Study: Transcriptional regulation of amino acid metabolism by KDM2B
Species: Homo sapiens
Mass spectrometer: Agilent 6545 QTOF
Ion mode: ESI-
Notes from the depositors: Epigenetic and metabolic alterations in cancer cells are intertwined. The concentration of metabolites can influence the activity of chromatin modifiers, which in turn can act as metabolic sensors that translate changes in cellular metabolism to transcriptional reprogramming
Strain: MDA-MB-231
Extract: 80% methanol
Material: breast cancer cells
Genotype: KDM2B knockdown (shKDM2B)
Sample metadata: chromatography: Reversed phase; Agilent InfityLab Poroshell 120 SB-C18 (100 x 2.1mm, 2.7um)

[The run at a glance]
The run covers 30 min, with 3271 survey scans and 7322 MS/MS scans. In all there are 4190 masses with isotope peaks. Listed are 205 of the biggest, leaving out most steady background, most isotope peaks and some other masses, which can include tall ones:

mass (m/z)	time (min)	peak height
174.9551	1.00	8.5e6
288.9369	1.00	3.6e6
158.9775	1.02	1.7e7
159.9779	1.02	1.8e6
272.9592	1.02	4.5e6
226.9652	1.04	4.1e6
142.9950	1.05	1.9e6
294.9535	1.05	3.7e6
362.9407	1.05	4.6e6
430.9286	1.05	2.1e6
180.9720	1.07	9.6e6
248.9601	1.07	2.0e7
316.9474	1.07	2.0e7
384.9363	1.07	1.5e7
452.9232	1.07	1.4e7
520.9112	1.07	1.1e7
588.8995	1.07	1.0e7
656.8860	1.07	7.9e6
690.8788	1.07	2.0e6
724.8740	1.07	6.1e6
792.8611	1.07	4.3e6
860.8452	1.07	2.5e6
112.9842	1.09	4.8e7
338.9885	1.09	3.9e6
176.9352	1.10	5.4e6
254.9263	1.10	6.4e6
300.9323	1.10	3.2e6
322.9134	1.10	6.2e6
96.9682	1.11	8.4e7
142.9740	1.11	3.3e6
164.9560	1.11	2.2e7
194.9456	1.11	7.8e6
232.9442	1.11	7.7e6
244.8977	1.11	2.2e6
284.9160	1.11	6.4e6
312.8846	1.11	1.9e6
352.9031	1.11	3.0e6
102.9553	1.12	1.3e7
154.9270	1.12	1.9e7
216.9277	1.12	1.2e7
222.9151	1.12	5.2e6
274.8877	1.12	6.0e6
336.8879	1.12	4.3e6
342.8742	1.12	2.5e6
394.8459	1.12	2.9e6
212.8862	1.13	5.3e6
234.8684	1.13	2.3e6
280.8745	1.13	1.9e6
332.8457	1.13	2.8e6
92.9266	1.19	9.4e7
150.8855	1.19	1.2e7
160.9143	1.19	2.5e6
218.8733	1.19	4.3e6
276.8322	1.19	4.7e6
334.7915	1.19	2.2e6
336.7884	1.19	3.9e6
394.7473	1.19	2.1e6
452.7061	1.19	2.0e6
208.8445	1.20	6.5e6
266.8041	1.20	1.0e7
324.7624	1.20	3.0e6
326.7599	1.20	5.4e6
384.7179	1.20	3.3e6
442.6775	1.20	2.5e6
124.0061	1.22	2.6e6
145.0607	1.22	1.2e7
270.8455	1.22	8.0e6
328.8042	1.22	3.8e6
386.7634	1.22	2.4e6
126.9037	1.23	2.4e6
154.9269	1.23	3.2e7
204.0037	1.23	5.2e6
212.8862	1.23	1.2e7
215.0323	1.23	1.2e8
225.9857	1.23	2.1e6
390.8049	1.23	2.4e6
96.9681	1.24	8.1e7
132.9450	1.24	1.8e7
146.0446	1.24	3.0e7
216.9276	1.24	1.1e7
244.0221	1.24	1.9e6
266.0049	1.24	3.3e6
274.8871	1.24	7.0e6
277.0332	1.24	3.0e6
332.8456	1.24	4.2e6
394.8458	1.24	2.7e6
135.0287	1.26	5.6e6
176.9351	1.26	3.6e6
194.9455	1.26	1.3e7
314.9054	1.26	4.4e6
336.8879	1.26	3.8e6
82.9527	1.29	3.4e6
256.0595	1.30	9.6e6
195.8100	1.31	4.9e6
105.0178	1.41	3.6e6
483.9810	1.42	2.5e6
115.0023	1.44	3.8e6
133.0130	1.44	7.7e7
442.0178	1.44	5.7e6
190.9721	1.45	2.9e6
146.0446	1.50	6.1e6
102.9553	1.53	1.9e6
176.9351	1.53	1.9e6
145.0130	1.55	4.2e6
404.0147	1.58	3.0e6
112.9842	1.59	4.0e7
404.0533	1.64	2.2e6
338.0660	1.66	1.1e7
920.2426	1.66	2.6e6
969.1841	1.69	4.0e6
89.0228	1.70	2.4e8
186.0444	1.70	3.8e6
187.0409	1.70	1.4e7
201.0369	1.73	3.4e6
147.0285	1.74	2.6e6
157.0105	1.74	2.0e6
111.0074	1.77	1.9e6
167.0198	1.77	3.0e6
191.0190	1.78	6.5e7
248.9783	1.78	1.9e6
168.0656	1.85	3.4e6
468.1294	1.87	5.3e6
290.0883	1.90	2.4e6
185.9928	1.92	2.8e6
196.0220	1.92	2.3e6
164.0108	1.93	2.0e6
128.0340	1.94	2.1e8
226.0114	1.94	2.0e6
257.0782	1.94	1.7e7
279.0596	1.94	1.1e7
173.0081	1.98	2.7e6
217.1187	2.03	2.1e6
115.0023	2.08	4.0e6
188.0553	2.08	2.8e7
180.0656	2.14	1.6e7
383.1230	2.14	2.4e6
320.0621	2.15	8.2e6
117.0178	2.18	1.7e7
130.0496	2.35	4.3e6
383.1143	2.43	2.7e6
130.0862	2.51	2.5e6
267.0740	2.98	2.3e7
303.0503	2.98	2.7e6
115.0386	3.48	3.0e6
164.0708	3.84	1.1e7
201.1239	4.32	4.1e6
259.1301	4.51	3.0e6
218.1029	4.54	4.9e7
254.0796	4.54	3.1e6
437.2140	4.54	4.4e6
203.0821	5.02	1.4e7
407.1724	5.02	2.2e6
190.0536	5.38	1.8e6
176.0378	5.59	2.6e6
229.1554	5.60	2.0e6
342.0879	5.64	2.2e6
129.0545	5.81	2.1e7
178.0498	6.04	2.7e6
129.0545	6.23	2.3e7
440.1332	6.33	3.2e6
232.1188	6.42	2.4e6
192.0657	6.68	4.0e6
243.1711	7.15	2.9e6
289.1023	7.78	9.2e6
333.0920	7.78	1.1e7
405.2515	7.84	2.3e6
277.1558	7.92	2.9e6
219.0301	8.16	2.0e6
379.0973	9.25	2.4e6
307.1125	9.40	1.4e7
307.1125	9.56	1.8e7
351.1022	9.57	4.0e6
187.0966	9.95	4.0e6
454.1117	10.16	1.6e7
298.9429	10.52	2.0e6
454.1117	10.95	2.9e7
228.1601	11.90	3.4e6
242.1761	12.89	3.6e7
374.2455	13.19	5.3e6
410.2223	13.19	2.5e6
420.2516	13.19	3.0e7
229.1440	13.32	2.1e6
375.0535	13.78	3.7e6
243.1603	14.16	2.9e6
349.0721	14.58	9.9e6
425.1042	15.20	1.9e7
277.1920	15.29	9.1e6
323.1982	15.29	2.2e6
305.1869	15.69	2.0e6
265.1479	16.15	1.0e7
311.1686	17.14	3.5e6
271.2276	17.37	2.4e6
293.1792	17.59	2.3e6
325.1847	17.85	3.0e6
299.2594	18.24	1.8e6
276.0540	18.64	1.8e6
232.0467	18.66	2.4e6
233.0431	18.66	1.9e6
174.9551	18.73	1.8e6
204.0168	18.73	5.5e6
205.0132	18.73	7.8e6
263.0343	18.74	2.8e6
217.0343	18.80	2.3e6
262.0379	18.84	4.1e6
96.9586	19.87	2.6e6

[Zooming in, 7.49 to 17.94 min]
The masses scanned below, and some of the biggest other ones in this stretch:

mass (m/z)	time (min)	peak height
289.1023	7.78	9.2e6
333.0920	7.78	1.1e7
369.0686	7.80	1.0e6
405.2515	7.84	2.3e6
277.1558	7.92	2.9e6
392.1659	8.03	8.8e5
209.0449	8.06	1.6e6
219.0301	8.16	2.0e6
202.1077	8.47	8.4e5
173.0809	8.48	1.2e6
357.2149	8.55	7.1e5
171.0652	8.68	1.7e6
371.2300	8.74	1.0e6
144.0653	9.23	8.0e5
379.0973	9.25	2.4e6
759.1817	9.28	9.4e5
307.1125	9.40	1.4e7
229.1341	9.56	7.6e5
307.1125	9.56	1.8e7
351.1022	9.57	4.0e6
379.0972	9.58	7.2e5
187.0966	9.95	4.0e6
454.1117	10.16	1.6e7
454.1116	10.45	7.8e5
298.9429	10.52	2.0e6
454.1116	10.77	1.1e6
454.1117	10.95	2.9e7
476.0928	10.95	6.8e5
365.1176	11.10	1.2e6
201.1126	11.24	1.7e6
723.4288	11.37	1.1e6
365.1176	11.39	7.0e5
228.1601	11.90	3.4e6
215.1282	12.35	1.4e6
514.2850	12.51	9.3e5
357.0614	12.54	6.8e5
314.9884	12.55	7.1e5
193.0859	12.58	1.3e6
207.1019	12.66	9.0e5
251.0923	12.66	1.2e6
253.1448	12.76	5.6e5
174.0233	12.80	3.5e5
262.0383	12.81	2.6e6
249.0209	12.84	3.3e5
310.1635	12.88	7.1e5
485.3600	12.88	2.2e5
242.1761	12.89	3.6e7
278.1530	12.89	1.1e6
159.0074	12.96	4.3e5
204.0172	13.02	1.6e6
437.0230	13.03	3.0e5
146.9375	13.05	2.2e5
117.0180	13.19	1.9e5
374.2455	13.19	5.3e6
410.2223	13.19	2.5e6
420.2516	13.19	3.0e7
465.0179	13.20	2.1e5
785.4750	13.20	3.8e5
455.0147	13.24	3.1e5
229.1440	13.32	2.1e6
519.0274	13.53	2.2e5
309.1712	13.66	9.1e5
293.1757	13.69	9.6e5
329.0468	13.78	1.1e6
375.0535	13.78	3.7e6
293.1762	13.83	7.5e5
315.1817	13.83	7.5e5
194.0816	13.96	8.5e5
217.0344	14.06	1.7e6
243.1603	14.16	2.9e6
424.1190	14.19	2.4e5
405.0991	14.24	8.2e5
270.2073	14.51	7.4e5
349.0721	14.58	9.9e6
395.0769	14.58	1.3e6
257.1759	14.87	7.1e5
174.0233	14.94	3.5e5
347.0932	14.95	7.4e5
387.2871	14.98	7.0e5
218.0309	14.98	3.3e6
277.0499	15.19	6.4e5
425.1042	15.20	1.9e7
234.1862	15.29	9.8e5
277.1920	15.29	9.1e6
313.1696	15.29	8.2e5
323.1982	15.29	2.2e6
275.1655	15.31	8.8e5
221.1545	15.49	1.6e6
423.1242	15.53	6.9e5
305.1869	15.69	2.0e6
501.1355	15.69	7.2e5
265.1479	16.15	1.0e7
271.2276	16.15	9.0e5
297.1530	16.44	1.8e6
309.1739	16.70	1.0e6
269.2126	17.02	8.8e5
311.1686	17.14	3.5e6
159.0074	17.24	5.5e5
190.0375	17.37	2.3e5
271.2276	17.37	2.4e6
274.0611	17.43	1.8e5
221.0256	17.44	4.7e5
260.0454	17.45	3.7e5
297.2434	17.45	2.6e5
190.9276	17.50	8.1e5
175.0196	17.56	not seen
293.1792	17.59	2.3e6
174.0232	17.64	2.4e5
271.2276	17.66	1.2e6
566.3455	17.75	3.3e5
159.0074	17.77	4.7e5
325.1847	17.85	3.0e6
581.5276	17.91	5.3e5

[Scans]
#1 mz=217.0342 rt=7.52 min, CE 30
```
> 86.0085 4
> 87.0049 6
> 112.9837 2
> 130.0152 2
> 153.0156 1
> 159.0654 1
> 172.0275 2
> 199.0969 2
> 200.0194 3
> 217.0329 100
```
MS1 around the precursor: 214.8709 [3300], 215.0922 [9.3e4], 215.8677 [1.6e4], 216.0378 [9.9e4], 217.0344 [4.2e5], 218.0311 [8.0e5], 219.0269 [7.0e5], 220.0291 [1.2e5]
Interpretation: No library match. No formula scored well.

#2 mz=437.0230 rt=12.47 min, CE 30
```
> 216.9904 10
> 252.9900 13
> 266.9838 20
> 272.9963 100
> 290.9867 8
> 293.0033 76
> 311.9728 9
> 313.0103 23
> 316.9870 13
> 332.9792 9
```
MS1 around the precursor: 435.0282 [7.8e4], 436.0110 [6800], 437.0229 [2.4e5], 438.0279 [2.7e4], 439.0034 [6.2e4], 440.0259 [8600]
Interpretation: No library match. Formula candidates: C16H13N4O7S2-, score 0.15.

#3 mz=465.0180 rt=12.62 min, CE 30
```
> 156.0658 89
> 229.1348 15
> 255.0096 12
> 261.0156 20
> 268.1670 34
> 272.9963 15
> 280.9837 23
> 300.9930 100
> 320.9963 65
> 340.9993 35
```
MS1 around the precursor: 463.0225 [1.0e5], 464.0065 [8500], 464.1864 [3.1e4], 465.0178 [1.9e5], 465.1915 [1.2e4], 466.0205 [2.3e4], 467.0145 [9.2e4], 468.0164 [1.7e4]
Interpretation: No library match. Formula candidates: C17H13N4O8S2-, score 0.11.

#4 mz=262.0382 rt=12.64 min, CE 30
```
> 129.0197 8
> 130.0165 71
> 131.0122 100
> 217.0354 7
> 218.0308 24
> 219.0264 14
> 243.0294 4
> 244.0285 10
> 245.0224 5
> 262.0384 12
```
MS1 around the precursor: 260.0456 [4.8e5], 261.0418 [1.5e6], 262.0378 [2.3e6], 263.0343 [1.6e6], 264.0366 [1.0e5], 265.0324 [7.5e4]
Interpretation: Reads as metal adduct ion.

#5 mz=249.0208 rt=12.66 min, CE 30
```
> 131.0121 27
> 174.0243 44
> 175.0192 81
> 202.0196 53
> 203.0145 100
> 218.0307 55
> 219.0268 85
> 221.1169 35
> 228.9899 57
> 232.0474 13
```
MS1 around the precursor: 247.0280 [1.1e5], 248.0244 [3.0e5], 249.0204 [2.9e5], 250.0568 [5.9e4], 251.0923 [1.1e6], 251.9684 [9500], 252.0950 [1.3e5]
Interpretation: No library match. No formula scored well. Losses from the precursor: CH2O2 to 203.0145, C2H2O3 to 175.0192.

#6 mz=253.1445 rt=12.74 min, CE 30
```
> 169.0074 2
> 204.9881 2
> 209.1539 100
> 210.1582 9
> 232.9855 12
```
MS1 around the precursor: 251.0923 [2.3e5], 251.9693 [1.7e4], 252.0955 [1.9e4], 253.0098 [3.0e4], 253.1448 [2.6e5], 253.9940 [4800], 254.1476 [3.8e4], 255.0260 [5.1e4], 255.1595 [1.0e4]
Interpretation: Tentatively C=C1C(=O)OC(CCCCCCCC)C1C(=O)O (C14H22O4, [M-H]-).
Candidates for C14H22O4 [M-H]-, with the chance of each:
- C=C1C(=O)OC(CCCCCCCC)C1C(=O)O (0.67)
- 4-octyl-3,3a,4,6a-tetrahydrofuro[2,3-c]furan-2,6-dione, CCCCCCCCC1OC(=O)C2OC(=O)CC12 (0.03)
- other (0.30)
Assigned peaks:
- 209.1539: C13H21O2- (loss of CO2)

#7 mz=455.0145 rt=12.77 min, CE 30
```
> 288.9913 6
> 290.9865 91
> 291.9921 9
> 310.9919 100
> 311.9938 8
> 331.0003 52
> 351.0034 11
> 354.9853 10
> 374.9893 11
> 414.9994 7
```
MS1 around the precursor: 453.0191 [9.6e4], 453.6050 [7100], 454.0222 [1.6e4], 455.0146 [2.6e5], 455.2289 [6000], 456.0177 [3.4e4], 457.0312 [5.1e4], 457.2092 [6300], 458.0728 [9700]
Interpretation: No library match. Formula candidates: C15H11N4O11S-, score 0.14.

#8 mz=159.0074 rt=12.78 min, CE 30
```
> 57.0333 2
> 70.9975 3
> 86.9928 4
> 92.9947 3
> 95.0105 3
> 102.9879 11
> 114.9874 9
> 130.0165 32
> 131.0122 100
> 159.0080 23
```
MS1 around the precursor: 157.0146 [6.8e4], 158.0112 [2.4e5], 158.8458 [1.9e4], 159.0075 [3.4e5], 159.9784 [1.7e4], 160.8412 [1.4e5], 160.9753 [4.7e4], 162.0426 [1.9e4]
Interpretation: Ion C9H3O3-, likely [M-H]- of C9H4O3; structure open.

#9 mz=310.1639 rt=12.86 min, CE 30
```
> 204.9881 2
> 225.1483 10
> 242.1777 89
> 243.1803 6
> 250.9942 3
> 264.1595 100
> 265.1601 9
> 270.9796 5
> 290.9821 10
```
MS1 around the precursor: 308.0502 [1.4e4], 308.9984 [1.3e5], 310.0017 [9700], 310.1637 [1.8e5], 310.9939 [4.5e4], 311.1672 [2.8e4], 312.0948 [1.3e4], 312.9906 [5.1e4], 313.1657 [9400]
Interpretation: Composition C14H25NNaO5-; not identified further. This ion alone may not settle the call.

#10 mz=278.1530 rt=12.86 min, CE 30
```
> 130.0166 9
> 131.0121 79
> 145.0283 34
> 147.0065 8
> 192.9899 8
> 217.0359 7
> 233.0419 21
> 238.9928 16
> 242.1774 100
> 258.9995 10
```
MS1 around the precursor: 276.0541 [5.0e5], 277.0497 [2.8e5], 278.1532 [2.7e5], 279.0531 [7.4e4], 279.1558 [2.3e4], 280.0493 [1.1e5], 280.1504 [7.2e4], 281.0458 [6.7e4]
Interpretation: Composition C13H25ClNO3-; not identified further. This ion alone may not settle the call.

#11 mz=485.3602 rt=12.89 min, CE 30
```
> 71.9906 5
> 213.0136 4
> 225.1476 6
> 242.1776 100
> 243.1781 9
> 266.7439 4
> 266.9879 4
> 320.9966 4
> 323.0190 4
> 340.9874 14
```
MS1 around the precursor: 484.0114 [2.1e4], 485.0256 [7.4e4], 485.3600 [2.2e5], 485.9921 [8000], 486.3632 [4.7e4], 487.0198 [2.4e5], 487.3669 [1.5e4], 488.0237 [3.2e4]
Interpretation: Elutes with scan 10, and the two masses fit one molecule, C13H25NO3, as [M+Cl]- there and [2M-H]- here. The ion is then C26H49N2O6-.
Assigned peaks:
- 225.1476: C13H21O3-
- 242.1776: C16H22N2-•

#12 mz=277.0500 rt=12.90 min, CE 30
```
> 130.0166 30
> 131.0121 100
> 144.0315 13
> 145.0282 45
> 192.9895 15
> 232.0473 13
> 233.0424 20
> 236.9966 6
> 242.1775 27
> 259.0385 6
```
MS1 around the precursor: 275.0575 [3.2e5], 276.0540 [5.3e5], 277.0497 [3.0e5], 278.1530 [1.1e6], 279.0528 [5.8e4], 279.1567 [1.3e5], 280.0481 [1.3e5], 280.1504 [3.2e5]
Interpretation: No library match. Formula candidates: C9H13N2O6S-, score 0.37; C12H10ClN4O2-, score 0.21.

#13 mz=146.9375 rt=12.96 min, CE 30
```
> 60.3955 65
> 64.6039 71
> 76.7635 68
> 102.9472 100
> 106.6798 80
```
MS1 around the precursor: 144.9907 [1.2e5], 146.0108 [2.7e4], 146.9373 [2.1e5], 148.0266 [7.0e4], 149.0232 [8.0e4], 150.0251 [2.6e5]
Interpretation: Reads as inorganic or metal-containing ion. This scan alone may not settle the call.

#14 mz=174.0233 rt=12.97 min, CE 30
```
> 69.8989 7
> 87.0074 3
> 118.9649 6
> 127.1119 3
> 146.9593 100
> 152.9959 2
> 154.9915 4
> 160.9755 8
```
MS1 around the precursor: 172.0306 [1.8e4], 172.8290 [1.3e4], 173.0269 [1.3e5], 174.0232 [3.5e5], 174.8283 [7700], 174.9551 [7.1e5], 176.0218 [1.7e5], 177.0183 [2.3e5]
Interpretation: Reads as inorganic or metal-containing ion.

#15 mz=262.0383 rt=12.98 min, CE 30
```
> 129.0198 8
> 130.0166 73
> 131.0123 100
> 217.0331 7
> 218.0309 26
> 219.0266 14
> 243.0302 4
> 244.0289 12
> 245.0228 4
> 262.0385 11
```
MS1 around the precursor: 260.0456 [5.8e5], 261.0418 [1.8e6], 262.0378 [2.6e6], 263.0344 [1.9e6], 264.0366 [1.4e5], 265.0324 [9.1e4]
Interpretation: Reads as metal adduct ion.

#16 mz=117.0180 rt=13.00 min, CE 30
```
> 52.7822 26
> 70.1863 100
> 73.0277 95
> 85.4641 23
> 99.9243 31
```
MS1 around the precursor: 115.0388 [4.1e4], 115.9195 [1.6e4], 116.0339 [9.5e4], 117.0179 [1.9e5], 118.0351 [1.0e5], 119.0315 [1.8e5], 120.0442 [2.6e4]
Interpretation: Reads as inorganic or metal-containing ion. This scan alone may not settle the call.

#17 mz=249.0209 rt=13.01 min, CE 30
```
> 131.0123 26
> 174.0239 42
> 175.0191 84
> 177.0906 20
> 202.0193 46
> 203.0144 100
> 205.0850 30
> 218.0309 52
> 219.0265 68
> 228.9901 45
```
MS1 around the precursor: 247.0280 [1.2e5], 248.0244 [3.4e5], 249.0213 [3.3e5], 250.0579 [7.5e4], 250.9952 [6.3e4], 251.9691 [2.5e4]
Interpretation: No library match. No formula scored well. Losses from the precursor: CH2O2 to 203.0144, C2H2O3 to 175.0191.

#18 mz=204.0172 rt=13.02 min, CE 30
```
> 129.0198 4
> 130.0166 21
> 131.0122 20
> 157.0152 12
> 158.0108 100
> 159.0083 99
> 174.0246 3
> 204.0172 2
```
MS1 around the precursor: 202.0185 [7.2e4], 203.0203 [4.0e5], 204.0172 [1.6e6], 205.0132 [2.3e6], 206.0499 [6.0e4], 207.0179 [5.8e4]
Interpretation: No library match. Formula candidates: C5H7N3O4P-, score 0.20; C6H7ClN3O3-, score 0.13. Losses from the precursor: CH2O2 to 158.0108, C2H2O3 to 130.0166.

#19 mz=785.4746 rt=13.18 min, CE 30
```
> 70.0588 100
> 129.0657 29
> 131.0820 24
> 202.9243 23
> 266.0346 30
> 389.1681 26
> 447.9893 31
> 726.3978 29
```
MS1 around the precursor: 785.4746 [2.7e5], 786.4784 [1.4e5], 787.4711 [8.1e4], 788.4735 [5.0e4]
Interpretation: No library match. No formula scored well.

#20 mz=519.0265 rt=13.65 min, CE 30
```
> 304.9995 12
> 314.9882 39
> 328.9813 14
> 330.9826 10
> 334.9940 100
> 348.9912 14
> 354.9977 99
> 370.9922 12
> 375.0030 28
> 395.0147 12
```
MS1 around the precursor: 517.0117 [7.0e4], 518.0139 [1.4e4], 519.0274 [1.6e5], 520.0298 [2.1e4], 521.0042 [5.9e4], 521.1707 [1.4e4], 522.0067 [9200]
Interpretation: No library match. Formula candidates: C12H16N4O17P-, score 0.16.

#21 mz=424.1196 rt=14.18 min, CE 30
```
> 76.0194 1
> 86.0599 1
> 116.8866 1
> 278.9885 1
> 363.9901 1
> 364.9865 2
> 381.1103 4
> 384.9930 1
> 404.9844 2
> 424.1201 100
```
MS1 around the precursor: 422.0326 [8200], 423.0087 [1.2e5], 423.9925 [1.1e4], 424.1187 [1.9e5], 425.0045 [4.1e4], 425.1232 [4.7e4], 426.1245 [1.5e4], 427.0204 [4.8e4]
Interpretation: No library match. No formula scored well. Losses from the precursor: HNCO to 381.1103.

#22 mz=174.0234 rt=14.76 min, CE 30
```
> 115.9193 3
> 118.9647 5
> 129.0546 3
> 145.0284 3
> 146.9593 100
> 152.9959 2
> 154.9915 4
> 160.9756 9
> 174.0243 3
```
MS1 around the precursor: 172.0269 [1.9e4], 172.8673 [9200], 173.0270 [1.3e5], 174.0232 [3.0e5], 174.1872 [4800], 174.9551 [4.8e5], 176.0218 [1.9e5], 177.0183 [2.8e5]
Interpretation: Reads as inorganic or metal-containing ion.

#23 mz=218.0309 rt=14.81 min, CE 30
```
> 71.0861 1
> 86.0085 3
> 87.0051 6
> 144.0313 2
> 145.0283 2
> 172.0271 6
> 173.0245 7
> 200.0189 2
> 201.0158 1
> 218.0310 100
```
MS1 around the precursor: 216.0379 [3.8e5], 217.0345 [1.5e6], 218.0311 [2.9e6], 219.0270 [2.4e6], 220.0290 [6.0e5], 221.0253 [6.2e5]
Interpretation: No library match. No formula scored well. Losses from the precursor: H2O to 200.0189.

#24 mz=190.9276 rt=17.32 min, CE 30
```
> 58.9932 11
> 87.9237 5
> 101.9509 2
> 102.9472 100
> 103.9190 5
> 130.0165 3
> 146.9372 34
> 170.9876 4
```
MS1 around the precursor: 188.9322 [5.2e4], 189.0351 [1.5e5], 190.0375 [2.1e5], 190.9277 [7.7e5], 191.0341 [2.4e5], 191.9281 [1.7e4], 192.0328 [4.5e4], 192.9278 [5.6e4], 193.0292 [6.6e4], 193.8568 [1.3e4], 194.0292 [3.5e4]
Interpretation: Reads as inorganic or metal-containing ion.

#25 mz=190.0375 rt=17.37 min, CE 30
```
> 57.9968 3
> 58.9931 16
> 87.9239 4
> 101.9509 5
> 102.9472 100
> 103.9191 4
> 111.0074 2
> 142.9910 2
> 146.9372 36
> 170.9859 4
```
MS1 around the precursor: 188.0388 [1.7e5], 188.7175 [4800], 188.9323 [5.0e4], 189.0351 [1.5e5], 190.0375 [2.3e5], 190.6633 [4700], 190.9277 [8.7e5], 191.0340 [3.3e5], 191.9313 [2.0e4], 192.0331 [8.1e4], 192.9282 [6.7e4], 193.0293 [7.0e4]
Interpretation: Reads as inorganic or metal-containing ion.

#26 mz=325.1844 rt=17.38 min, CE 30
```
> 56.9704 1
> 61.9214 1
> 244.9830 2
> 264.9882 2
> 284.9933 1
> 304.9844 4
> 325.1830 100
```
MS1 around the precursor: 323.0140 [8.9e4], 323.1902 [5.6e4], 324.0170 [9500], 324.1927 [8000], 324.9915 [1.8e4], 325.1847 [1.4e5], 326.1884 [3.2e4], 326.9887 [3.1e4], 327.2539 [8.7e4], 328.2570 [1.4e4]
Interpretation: Best ion formula, uncertain: C18H29O3S-.

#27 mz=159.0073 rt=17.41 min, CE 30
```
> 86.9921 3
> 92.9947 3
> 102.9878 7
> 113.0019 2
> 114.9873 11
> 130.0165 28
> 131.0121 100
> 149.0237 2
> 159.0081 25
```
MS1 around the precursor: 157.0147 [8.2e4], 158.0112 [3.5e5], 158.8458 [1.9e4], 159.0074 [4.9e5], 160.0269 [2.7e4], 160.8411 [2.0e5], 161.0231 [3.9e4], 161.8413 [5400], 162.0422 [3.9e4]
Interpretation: Ion C9H3O3-, likely [M-H]- of C9H4O3; structure open.

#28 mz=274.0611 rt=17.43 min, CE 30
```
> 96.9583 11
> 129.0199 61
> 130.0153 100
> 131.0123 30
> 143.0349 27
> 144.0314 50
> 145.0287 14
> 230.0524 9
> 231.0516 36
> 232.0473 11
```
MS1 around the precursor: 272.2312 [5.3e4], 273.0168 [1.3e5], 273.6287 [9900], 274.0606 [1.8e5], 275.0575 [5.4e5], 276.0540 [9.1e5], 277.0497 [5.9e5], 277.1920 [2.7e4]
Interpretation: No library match. No formula scored well.

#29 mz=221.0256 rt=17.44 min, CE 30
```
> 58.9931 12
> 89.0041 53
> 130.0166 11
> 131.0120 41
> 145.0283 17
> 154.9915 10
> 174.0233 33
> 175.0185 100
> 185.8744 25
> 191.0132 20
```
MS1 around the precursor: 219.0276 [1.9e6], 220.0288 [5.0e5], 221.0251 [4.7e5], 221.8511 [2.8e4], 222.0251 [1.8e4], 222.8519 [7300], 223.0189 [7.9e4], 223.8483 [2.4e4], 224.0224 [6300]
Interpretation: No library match. No formula scored well. Losses from the precursor: CH2O to 191.0132, CH2O2 to 175.0185.

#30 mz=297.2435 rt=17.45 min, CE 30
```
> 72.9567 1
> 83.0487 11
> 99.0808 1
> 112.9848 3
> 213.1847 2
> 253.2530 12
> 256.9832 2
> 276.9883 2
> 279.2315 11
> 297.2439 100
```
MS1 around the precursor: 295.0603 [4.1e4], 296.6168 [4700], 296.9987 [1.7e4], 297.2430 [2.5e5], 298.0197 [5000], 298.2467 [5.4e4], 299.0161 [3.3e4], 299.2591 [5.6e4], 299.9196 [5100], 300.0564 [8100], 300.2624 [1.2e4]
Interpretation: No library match. No formula scored well. Losses from the precursor: H2O to 279.2315.

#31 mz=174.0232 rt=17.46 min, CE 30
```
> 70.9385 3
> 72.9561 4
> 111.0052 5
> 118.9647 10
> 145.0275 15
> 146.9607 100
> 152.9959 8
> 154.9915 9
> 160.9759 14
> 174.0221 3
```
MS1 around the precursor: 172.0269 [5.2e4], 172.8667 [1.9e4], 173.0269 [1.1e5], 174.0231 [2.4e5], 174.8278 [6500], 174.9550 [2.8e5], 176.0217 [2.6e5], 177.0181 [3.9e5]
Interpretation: Reads as inorganic or metal-containing ion.

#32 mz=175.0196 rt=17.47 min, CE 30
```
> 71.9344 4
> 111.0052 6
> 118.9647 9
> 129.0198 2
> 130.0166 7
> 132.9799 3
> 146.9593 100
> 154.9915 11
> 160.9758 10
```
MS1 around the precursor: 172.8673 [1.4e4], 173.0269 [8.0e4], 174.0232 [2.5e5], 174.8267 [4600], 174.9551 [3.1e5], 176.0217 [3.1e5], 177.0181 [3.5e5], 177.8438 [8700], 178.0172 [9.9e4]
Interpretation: Reads as inorganic or metal-containing ion.

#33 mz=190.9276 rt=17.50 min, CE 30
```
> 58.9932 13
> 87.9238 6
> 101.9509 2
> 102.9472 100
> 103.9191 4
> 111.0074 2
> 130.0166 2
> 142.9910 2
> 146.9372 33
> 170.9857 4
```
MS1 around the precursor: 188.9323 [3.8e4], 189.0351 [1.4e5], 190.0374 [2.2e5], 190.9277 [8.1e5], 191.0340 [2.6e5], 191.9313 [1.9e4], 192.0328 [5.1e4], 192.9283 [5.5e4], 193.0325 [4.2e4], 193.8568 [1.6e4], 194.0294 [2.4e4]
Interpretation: Reads as inorganic or metal-containing ion.

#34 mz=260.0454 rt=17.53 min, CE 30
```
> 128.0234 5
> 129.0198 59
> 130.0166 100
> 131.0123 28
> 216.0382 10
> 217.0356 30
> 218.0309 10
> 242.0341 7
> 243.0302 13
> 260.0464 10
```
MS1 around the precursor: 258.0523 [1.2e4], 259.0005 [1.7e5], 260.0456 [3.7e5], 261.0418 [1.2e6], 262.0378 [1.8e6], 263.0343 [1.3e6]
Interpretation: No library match. No formula scored well.

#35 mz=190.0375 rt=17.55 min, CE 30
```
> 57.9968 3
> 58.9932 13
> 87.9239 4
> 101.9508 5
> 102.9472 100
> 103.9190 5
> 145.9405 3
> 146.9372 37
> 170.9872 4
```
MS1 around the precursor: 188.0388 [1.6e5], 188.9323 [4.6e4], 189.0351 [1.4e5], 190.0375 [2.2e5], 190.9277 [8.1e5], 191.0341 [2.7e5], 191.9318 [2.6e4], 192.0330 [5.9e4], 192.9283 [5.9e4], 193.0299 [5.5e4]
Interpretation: Reads as inorganic or metal-containing ion.

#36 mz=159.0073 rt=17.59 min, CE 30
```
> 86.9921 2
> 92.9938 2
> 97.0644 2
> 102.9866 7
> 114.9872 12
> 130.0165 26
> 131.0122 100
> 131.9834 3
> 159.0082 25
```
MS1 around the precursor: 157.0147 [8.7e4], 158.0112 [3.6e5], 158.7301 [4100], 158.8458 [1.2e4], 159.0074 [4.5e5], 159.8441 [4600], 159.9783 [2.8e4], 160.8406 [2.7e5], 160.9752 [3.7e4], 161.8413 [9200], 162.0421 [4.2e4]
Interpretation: Ion C9H3O3-, likely [M-H]- of C9H4O3; structure open.

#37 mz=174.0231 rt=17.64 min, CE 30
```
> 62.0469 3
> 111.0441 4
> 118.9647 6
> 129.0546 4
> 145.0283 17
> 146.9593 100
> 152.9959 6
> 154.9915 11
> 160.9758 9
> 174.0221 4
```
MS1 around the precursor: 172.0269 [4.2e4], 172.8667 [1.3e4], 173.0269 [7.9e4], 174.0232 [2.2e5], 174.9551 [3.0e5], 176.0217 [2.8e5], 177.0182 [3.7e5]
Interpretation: Reads as inorganic or metal-containing ion.

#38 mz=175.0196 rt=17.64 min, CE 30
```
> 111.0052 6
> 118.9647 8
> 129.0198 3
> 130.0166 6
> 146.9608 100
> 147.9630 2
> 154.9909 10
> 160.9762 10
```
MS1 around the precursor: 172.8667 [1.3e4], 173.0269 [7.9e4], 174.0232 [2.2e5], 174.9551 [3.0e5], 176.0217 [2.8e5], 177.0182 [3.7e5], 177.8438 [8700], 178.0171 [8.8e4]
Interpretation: Reads as inorganic or metal-containing ion.

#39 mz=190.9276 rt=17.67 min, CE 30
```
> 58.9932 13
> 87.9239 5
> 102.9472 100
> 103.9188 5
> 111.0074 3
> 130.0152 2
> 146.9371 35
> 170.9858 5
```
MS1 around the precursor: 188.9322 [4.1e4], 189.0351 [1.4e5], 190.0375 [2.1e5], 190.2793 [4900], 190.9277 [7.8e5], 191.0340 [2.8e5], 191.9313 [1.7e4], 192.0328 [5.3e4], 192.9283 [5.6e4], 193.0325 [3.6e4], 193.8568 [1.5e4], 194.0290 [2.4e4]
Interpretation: Reads as inorganic or metal-containing ion.

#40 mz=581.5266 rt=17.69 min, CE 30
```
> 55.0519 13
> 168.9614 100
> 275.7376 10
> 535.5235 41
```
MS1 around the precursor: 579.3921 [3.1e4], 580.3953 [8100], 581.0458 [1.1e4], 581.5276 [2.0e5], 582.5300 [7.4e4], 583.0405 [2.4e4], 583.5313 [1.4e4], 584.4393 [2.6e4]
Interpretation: Best ion formula, uncertain: C35H69N2O4-. Some main peaks are unassigned, so the spectrum may be mixed.

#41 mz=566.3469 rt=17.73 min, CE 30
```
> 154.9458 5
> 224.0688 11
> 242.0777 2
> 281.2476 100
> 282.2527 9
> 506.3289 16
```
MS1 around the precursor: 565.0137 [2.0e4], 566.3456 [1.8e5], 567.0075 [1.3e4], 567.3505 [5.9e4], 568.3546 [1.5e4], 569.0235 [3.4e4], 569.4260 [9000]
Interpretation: Composition C27H53NO9P-; not identified further.

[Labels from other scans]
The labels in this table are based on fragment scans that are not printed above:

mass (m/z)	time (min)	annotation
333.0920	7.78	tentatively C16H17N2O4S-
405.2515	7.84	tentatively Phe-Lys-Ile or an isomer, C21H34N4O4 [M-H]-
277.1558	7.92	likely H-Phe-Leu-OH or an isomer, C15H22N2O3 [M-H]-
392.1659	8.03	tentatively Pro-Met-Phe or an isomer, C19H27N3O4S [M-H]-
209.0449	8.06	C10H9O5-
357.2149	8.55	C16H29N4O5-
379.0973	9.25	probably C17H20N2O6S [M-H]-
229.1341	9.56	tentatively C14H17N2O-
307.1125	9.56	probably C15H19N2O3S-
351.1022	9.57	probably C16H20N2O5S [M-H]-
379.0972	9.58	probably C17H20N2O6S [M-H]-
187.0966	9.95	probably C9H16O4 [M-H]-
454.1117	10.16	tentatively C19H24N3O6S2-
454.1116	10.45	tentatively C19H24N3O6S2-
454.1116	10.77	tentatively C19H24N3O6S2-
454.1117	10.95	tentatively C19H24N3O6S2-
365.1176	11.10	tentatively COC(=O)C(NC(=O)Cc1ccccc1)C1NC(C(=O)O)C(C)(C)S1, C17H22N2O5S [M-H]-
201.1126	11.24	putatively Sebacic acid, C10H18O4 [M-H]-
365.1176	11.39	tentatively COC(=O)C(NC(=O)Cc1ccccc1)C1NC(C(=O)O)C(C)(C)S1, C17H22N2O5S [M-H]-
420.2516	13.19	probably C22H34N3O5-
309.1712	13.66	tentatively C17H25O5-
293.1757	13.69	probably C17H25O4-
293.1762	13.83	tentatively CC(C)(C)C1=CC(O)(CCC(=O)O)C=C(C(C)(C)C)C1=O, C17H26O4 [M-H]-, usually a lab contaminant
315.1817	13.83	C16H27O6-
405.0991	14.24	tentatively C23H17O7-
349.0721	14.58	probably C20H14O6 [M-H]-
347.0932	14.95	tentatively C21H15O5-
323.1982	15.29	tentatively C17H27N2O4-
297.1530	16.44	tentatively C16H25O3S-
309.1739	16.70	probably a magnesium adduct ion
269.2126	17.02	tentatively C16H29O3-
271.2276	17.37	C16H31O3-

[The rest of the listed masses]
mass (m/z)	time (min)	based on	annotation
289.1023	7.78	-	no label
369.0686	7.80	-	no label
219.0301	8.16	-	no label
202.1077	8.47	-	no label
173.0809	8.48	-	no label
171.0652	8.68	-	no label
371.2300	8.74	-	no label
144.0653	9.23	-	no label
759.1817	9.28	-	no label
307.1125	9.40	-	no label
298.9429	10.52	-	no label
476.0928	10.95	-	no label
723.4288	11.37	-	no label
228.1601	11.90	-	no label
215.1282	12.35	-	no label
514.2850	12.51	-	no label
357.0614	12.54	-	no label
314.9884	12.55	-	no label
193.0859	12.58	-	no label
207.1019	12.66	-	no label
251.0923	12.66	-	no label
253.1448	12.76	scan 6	tentatively C=C1C(=O)OC(CCCCCCCC)C1C(=O)O, C14H22O4 [M-H]-
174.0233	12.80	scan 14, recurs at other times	probably an inorganic or metal-containing ion (perhaps background, or a peak's tail)
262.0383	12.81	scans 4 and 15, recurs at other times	probably a metal adduct ion (perhaps background, or a peak's tail)
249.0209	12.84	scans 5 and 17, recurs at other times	no label (perhaps background, or a peak's tail)
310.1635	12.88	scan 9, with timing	probably [M-H+HCOONa]- of the molecule that gives 278.1530 (C13H25NO3)
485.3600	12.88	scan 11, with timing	probably [2M-H]- of the molecule that gives 278.1530 (C13H25NO3)
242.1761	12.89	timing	probably [M-H]- of the molecule that gives 278.1530 (C13H25NO3)
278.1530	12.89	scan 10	probably C13H25ClNO3-, which with 242.1761, 310.1635 and 485.3600 fits [M+Cl]- of C13H25NO3
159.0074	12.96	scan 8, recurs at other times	probably C9H4O3 [M-H]- (perhaps background, or a peak's tail)
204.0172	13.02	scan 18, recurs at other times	no label (perhaps background, or a peak's tail)
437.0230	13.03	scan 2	no label
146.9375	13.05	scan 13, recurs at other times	probably an inorganic or metal-containing ion (perhaps background, or a peak's tail)
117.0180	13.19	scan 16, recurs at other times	probably an inorganic or metal-containing ion (perhaps background, or a peak's tail)
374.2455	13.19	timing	probably [M-H]- of the molecule that gives 420.2516 (C21H33N3O3)
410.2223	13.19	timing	probably [M+Cl]- of the molecule that gives 420.2516 (C21H33N3O3)
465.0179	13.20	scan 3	no label
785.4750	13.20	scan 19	no label
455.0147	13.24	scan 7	no label
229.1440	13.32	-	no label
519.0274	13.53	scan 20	no label
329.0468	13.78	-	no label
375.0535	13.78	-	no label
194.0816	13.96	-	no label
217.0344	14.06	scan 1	no label
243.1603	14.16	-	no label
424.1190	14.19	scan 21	no label
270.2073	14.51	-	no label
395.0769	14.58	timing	probably [M+HCOO]- of the molecule that gives 349.0721 (C20H14O6)
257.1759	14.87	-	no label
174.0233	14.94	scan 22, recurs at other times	probably an inorganic or metal-containing ion (perhaps background, or a peak's tail)
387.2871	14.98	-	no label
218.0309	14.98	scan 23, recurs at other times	no label (perhaps background, or a peak's tail)
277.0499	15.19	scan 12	no label
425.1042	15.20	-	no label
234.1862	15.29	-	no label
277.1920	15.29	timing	probably [M-H]- of the molecule that gives 323.1982 (tentatively C16H26N2O2)
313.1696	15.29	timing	probably [M+Cl]- of the molecule that gives 323.1982 (tentatively C16H26N2O2)
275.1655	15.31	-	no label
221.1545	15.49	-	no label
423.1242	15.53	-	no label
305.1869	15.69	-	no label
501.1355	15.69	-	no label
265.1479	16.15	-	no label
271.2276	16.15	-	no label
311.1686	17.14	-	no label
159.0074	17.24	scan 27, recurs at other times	probably C9H4O3 [M-H]- (perhaps background, or a peak's tail)
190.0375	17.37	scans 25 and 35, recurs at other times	probably an inorganic or metal-containing ion (perhaps background, or a peak's tail)
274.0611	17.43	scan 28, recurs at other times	no label (perhaps background, or a peak's tail)
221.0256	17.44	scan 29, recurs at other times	no label (perhaps background, or a peak's tail)
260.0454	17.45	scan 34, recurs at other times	no label (perhaps background, or a peak's tail)
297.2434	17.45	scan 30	no label
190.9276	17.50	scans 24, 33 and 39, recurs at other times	probably an inorganic or metal-containing ion (perhaps background, or a peak's tail)
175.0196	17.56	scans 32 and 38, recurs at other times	probably an inorganic or metal-containing ion (not in the survey scan, so doubtful) (perhaps background, or a peak's tail)
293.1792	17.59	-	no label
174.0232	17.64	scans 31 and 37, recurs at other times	probably an inorganic or metal-containing ion (perhaps background, or a peak's tail)
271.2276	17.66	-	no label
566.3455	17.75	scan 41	probably C27H53NO9P-
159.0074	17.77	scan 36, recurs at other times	probably C9H4O3 [M-H]- (perhaps background, or a peak's tail)
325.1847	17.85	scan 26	tentatively C18H29O3S-
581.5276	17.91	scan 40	tentatively C35H69N2O4- (the spectrum may be mixed)

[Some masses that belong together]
- At 12.89 min, 4 masses probably come from one molecule, C13H25NO3: 278.1530 [M+Cl]-, 242.1761 [M-H]-, 310.1635 [M-H+HCOONa]- and 485.3600 [2M-H]-.
- At 13.19 min, 3 masses probably come from one molecule, C21H33N3O3: 420.2516 [M+HCOO]-, 374.2455 [M-H]- and 410.2223 [M+Cl]-.
- At 14.58 min, 2 masses probably come from one molecule, C20H14O6: 349.0721 [M-H]- and 395.0769 [M+HCOO]-.
- At 15.29 min, 3 masses probably come from one molecule, C16H26N2O2: 323.1982 [M+HCOO]-, 277.1920 [M-H]- and 313.1696 [M+Cl]-.